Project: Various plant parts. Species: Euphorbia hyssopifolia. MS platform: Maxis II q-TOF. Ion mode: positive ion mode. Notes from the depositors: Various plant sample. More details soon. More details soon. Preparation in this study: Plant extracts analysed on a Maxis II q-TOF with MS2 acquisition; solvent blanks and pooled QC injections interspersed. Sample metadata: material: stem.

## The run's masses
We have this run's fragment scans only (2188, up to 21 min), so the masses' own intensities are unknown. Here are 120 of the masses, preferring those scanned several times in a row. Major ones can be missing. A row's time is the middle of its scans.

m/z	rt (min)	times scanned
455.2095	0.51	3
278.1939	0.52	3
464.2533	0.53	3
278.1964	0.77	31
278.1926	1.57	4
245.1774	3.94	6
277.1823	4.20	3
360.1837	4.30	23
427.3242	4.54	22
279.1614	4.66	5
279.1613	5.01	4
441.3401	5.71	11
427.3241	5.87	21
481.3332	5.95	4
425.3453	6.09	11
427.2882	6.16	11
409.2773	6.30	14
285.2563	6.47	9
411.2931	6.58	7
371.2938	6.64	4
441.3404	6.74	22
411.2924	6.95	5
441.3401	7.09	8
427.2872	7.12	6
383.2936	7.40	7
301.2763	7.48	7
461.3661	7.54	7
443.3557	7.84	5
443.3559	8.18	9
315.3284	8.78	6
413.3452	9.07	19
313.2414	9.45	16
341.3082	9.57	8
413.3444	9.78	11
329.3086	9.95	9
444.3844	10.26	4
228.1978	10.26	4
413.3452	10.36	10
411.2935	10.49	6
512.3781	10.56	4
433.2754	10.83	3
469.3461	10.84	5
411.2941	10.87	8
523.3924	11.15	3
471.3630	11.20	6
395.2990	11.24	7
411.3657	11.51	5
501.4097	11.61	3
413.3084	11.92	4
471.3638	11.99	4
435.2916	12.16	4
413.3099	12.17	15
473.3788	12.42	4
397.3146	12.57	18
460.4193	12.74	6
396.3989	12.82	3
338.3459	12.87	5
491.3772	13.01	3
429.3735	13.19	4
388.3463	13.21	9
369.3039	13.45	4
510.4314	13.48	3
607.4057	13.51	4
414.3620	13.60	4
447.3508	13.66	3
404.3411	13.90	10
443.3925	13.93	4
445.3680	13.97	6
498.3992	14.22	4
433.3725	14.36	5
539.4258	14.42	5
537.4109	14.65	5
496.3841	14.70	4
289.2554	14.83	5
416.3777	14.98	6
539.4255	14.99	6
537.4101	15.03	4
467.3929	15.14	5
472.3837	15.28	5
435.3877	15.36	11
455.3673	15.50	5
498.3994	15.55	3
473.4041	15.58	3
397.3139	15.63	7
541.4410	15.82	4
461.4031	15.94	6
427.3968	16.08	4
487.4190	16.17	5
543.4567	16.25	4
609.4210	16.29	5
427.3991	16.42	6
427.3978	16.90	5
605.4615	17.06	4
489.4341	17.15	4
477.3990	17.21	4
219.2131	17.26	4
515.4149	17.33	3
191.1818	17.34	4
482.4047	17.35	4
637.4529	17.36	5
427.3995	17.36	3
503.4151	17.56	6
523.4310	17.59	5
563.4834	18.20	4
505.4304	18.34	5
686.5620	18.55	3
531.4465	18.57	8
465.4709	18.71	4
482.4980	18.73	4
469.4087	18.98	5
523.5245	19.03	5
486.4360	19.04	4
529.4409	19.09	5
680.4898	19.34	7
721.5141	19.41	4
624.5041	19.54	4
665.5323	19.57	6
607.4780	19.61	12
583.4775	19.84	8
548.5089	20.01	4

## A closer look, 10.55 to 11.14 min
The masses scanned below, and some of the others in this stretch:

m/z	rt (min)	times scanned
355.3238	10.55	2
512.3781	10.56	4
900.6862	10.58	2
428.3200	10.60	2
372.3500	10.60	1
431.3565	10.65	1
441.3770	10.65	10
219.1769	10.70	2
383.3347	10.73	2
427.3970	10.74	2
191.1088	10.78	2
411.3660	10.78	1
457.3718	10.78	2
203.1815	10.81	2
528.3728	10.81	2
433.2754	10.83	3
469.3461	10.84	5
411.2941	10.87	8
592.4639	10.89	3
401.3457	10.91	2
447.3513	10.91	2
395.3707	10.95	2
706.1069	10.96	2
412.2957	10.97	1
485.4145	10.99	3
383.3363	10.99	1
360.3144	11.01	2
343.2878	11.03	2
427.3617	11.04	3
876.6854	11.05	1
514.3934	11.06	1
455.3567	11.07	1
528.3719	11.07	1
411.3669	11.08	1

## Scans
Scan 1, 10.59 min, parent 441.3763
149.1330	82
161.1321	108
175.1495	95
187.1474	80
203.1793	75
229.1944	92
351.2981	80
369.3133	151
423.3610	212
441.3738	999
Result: Best ion formula, uncertain: C30H49O2+.
Assigned peaks: 161.1321 C12H17+ | 175.1495 C13H19+ | 187.1474 C14H19+ | 203.1793 C15H23+ | 229.1944 C17H25+ | 369.3133 C26H41O+ (C4H8O lost) | 423.3610 C30H47O+ (H2O lost) | 441.3738 C30H49O2+ precursor

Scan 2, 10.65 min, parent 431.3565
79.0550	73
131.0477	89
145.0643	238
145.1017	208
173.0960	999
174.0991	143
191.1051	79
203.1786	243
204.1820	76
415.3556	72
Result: Ion C28H47O3+, likely [M+H]+ of C28H46O3; structure open.
Assigned peaks: 79.0550 C6H7+ | 131.0477 C9H7O+ | 145.0643 C10H9O+ | 145.1017 C11H13+ | 173.0960 C12H13O+ | 191.1051 C12H15O2+ | 203.1786 C15H23+

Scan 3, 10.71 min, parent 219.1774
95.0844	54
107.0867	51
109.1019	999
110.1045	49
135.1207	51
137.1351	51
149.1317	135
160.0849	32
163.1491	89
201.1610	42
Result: Low-mass fragments fit 163.1491 C12H19+, 109.1019 C8H13+, 107.0867 C8H11+. Formula: undetermined. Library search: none.

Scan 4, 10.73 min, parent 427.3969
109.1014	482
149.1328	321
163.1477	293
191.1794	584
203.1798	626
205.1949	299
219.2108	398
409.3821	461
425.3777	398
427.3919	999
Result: The ion is C30H51O+. Likely class: Prenol lipids.
Assigned peaks: 109.1014 C8H13+ | 163.1477 C12H19+ | 191.1794 C14H23+ | 203.1798 C15H23+ | 205.1949 C15H25+ | 219.2108 C16H27+ | 409.3821 C30H49+ (H2O lost) | 427.3919 C30H51O+ precursor

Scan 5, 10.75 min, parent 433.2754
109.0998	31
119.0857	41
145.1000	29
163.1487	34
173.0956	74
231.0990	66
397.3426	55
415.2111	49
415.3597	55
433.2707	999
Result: Best ion formula, uncertain: C27H38NaO3+. Another ion of the same compound would help confirm this.
Assigned peaks: 119.0857 C9H11+ | 163.1487 C12H19+ | 433.2707 C27H38NaO3+ precursor

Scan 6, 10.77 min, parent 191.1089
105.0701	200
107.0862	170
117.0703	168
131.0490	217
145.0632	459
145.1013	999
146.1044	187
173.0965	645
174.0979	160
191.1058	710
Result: Ion C12H15O2+, likely [M+H]+ of C12H14O2; structure open.
Chance of each structure for C12H14O2 [M+H]+: CCC=Cc1oc(O)c2c1CCC=C2: 0.13 | something else: 0.87
Assigned peaks: 105.0701 C8H9+ (C4H6O2 lost) | 107.0862 C8H11+ (C4H4O2 lost) | 117.0703 C9H9+ (C3H6O2 lost) | 131.0490 C9H7O+ (C3H8O lost) | 145.0632 C10H9O+ (C2H6O lost) | 145.1013 C11H13+ (CH2O2 lost) | 173.0965 C12H13O+ (H2O lost) | 191.1058 C12H15O2+ precursor

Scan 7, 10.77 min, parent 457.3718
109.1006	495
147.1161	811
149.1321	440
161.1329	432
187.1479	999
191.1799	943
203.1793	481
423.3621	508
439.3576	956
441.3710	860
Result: Ion C30H49O3+, likely [M+H]+ of C30H48O3; structure open.
Assigned peaks: 109.1006 C8H13+ | 161.1329 C12H17+ | 187.1479 C14H19+ | 191.1799 C14H23+ | 203.1793 C15H23+ | 439.3576 C30H47O2+ (H2O lost)

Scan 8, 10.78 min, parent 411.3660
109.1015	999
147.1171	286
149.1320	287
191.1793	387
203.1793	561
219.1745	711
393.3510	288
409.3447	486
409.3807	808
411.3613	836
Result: Ion C29H47O+, likely [M+H]+ of C29H46O; structure open. Likely class: Prenol lipids.
Chance of each structure for C29H46O [M+H]+: CC1(C)CCC2CCC3(C)C(=CCC4C5(C)CCC(=O)C(C)(C)C5CCC43C)C2C1: 0.21 | CC1CCC2(C)CCC3(C)C(=CCC4C5(C)CCC(=O)C(C)C5CCC43C)C2C1C: 0.05 | something else: 0.74
Assigned peaks: 109.1015 C8H13+ | 191.1793 C14H23+ | 203.1793 C15H23+ | 219.1745 C15H23O+ (C14H24 lost) | 393.3510 C29H45+ (H2O lost) | 411.3613 C29H47O+ precursor

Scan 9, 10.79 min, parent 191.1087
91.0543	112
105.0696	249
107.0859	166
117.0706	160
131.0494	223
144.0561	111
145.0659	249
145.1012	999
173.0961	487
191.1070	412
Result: Ion C12H15O2+, likely [M+H]+ of C12H14O2; structure open.
Chance of each structure for C12H14O2 [M+H]+: CCC=Cc1oc(O)c2c1CCC=C2: 0.13 | something else: 0.87
Assigned peaks: 91.0543 C7H7+ (C5H8O2 lost) | 105.0696 C8H9+ (C4H6O2 lost) | 107.0859 C8H11+ (C4H4O2 lost) | 117.0706 C9H9+ (C3H6O2 lost) | 131.0494 C9H7O+ (C3H8O lost) | 145.0659 C10H9O+ (C2H6O lost) | 145.1012 C11H13+ (CH2O2 lost) | 173.0961 C12H13O+ (H2O lost) | 191.1070 C12H15O2+ precursor

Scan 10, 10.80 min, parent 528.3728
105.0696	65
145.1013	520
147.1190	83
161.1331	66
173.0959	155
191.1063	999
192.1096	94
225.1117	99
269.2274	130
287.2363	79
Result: Best ion formula, uncertain: C32H50NO5+.
Assigned peaks: 105.0696 C8H9+ | 145.1013 C11H13+ | 161.1331 C12H17+ | 173.0959 C12H13O+ | 191.1063 C12H15O2+ | 225.1117 C12H17O4+ | 269.2274 C20H29+ | 287.2363 C20H31O+

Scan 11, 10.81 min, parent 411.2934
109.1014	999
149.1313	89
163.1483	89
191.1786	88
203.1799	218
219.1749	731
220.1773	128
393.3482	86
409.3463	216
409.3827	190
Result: Best ion formula, uncertain: C27H39O3+.
Assigned peaks: 109.1014 C8H13+ | 163.1483 C12H19+ | 191.1786 C14H23+ | 203.1799 C15H23+ | 219.1749 C15H23O+ (C12H16O2 lost)

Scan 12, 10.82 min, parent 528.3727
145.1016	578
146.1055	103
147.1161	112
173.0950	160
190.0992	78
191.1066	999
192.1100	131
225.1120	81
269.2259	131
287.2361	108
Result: Best ion formula, uncertain: C32H50NO5+.
Assigned peaks: 145.1016 C11H13+ | 173.0950 C12H13O+ | 191.1066 C12H15O2+ | 225.1120 C12H17O4+ | 269.2259 C20H29+ | 287.2361 C20H31O+

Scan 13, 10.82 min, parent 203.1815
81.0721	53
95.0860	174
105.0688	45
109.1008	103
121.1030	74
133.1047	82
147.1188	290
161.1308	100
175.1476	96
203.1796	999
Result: The ion is C15H23+.
Assigned peaks: 95.0860 C7H11+ (C8H12 lost) | 105.0688 C8H9+ (C7H14 lost) | 109.1008 C8H13+ (C7H10 lost) | 161.1308 C12H17+ (C3H6 lost) | 175.1476 C13H19+ (C2H4 lost) | 203.1796 C15H23+ precursor

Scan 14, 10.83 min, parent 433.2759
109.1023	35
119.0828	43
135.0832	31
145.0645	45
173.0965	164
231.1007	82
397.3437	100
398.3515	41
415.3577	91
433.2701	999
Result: Best ion formula, uncertain: C27H38NaO3+. Another ion of the same compound would help confirm this.
Assigned peaks: 109.1023 C8H13+ | 145.0645 C10H9O+ | 173.0965 C12H13O+ | 433.2701 C27H38NaO3+ precursor

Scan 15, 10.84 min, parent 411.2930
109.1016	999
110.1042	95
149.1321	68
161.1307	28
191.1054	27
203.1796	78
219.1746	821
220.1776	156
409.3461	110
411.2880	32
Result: Best ion formula, uncertain: C27H39O3+.
Assigned peaks: 109.1016 C8H13+ | 203.1796 C15H23+ | 219.1746 C15H23O+ (C12H16O2 lost) | 411.2880 C27H39O3+ precursor

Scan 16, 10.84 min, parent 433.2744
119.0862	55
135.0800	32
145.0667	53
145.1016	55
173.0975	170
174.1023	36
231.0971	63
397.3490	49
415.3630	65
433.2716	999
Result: Best ion formula, uncertain: C27H38NaO3+. Another ion of the same compound would help confirm this.
Assigned peaks: 119.0862 C9H11+ | 145.0667 C10H9O+ | 145.1016 C11H13+ | 173.0975 C12H13O+ | 231.0971 C12H16NaO3+ | 433.2716 C27H38NaO3+ precursor

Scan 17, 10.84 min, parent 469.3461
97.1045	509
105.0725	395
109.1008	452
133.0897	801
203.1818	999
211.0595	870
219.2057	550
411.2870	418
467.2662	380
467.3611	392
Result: Formula: undetermined. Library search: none.

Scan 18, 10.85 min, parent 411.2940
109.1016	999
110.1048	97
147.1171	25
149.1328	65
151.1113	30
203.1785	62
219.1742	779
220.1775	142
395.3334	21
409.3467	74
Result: Best ion formula, uncertain: C27H39O3+.
Assigned peaks: 109.1016 C8H13+ | 203.1785 C15H23+ | 219.1742 C15H23O+ (C12H16O2 lost)

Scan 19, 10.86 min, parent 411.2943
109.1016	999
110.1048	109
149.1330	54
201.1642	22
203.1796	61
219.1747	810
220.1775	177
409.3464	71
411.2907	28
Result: Best ion formula, uncertain: C27H39O3+.
Assigned peaks: 109.1016 C8H13+ | 203.1796 C15H23+ | 219.1747 C15H23O+ (C12H16O2 lost) | 411.2907 C27H39O3+ precursor

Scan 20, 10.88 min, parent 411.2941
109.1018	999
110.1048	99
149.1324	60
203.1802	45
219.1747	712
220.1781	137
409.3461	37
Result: Best ion formula, uncertain: C27H39O3+.
Assigned peaks: 109.1018 C8H13+ | 203.1802 C15H23+ | 219.1747 C15H23O+ (C12H16O2 lost)

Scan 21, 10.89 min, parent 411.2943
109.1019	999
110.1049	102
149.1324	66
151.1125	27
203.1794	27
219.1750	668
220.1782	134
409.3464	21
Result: Best ion formula, uncertain: C27H39O3+.
Assigned peaks: 109.1019 C8H13+ | 219.1750 C15H23O+ (C12H16O2 lost)

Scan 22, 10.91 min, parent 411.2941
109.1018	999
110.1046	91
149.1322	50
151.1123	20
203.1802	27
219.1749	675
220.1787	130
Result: Best ion formula, uncertain: C27H39O3+.
Assigned peaks: 109.1018 C8H13+ | 219.1749 C15H23O+ (C12H16O2 lost)

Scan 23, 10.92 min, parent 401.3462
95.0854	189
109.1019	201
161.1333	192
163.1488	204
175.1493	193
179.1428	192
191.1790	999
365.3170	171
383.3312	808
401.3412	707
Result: Ion C27H45O2+, likely [M+H]+ of C27H44O2; structure open.
Chance of each structure for C27H44O2 [M+H]+: CC1(C)C(O)CCC2(C)C1CCC1(C)C2CCC2C1(C)CCC1(C)CCC3OC321: 0.10 | CC12CCC(=O)C1C1CCC3C4(C)CCC(O)C(C)(C)C4CCC3(C)C1(C)CC2: 0.09 | something else: 0.81
Assigned peaks: 95.0854 C7H11+ | 109.1019 C8H13+ | 161.1333 C12H17+ | 163.1488 C12H19+ | 175.1493 C13H19+ | 179.1428 C12H19O+ | 191.1790 C14H23+ | 365.3170 C27H41+ (2 H2O lost) | 383.3312 C27H43O+ (H2O lost) | 401.3412 C27H45O2+ precursor

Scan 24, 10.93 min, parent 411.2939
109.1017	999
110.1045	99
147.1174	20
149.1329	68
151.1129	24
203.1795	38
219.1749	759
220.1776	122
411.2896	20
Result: Best ion formula, uncertain: C27H39O3+.
Assigned peaks: 109.1017 C8H13+ | 219.1749 C15H23O+ (C12H16O2 lost) | 411.2896 C27H39O3+ precursor

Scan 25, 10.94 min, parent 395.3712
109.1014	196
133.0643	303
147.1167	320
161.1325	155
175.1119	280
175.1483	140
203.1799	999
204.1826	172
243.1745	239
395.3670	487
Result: Best ion formula, uncertain: C29H47+. A better scan would help confirm this.
Chance of each structure: Ikshusterol, CCC(CCC(C)C1CCC2C3C(O)C=C4CC(O)CCC4(C)C3CCC12C)C(C)C as [M+H-2H2O]+: 0.13 | Stigmast-4-ene-3,6-diol, CCC(CCC(C)C1CCC2C3CC(O)C4=CC(O)CCC4(C)C3CCC12C)C(C)C as [M+H-2H2O]+: 0.03 | CCC(CCC(C)C1CCC2C3C=CC4=CC=CCC4(C)C3CCC12C)C(C)C as [M+H]+: 0.03 | something else: 0.81
Assigned peaks: 109.1014 C8H13+ | 161.1325 C12H17+ | 175.1483 C13H19+ | 203.1799 C15H23+ (C14H24 lost) | 395.3670 C29H47+ precursor

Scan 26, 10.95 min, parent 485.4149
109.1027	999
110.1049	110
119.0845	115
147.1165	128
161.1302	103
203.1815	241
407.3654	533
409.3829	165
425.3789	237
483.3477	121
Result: Losses from the precursor: C6H6 to 407.3654. Low-mass fragments fit 109.1027 C8H13+. Formula: undetermined. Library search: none.

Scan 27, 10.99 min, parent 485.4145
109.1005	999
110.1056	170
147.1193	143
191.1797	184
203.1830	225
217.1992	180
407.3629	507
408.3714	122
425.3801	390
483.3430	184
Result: Formula: undetermined. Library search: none.

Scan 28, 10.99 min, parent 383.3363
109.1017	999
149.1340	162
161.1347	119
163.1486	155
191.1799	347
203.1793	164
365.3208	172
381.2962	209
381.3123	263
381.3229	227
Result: Low-mass fragments fit 109.1017 C8H13+. Formula: undetermined. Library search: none.

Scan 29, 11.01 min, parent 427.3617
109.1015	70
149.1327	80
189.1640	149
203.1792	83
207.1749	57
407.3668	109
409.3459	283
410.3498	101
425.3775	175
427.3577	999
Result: Ion C29H47O2+, likely [M+H]+ of C29H46O2; structure open.
Assigned peaks: 109.1015 C8H13+ | 189.1640 C14H21+ | 203.1792 C15H23+ | 207.1749 C14H23O+ | 409.3459 C29H45O+ (H2O lost) | 427.3577 C29H47O2+ precursor

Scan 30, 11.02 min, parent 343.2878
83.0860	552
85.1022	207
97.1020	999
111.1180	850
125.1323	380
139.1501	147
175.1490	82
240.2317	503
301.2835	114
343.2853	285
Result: Ion C20H39O4+, likely [M+H]+ of C20H38O4; structure open. A better scan would help confirm this.
Assigned peaks: 83.0860 C6H11+ | 85.1022 C6H13+ | 97.1020 C7H13+ | 111.1180 C8H15+ | 125.1323 C9H17+ | 139.1501 C10H19+ | 175.1490 C13H19+ | 343.2853 C20H39O4+ precursor

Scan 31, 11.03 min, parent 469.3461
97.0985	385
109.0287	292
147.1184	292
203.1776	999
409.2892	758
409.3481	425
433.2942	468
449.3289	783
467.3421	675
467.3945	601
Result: Best ion formula, uncertain: C29H45N2O3+. Another ion of the same compound would help confirm this.
Assigned peaks: 109.0287 C6H5O2+ | 409.2892 C26H37N2O2+ (C3H8O lost)

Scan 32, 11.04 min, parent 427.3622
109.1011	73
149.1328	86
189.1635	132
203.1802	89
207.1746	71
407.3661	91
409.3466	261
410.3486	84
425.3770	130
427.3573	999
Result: Ion C29H47O2+, likely [M+H]+ of C29H46O2; structure open.
Assigned peaks: 109.1011 C8H13+ | 189.1635 C14H21+ | 203.1802 C15H23+ | 207.1746 C14H23O+ | 409.3466 C29H45O+ (H2O lost) | 427.3573 C29H47O2+ precursor

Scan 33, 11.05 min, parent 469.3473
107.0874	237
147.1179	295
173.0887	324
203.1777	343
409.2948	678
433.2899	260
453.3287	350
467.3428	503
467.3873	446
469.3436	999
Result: Low-mass fragments fit 107.0874 C8H11+. Formula: undetermined. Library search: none.

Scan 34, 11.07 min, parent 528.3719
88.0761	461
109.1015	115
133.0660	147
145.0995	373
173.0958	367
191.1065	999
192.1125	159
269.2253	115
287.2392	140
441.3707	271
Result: Best ion formula, uncertain: C30H51NNaO5+. Another ion of the same compound would help confirm this.
Assigned peaks: 88.0761 C4H10NO+ | 109.1015 C8H13+ | 133.0660 C9H9O+ | 173.0958 C12H13O+ | 287.2392 C20H31O+

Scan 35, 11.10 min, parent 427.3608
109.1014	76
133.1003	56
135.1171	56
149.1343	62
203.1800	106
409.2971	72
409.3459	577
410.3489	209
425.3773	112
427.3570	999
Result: Ion C29H47O2+, likely [M+H]+ of C29H46O2; structure open.
Assigned peaks: 109.1014 C8H13+ | 133.1003 C10H13+ | 135.1171 C10H15+ | 203.1800 C15H23+ | 409.3459 C29H45O+ (H2O lost) | 427.3570 C29H47O2+ precursor

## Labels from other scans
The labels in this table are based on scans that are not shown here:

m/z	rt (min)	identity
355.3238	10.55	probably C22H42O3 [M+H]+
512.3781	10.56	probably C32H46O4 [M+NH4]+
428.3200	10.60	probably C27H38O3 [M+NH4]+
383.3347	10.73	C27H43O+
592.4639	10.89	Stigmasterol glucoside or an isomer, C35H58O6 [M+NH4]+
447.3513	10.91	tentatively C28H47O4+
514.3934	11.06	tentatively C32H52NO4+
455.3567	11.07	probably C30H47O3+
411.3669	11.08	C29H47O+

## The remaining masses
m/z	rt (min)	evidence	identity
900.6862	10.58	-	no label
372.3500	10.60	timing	probably [M+NH4]+ of the molecule that gives 355.3238 (C22H42O3)
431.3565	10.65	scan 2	probably C28H46O3 [M+H]+
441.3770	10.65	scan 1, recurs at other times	tentatively C30H49O2+ (perhaps background, or a peak's tail)
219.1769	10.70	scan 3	no label
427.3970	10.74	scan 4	C30H51O+
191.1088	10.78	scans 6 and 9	probably C12H14O2 [M+H]+
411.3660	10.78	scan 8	probably C29H46O [M+H]+
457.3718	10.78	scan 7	probably C30H48O3 [M+H]+
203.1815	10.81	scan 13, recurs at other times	C15H23+ (perhaps background, or a peak's tail)
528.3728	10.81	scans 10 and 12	tentatively C32H50NO5+
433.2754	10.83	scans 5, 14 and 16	tentatively C27H38NaO3+
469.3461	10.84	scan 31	tentatively C29H45N2O3+
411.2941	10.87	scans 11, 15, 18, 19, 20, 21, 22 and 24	tentatively C27H39O3+
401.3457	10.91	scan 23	probably C27H44O2 [M+H]+
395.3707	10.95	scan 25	tentatively C29H47+
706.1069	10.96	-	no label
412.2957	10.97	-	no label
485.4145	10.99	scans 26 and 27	no label
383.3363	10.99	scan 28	no label
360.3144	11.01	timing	probably [M+NH4]+ of the molecule that gives 343.2878 (C20H38O4)
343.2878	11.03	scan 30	probably C20H38O4 [M+H]+
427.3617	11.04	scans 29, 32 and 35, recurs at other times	probably C29H46O2 [M+H]+ (perhaps background, or a peak's tail)
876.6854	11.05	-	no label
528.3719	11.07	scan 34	tentatively C30H51NNaO5+

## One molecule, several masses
- At 10.55 min, 2 masses probably come from one molecule, C22H42O3: 355.3238 [M+H]+ and 372.3500 [M+NH4]+.
- At 11.03 min, 2 masses probably come from one molecule, C20H38O4: 343.2878 [M+H]+ and 360.3144 [M+NH4]+.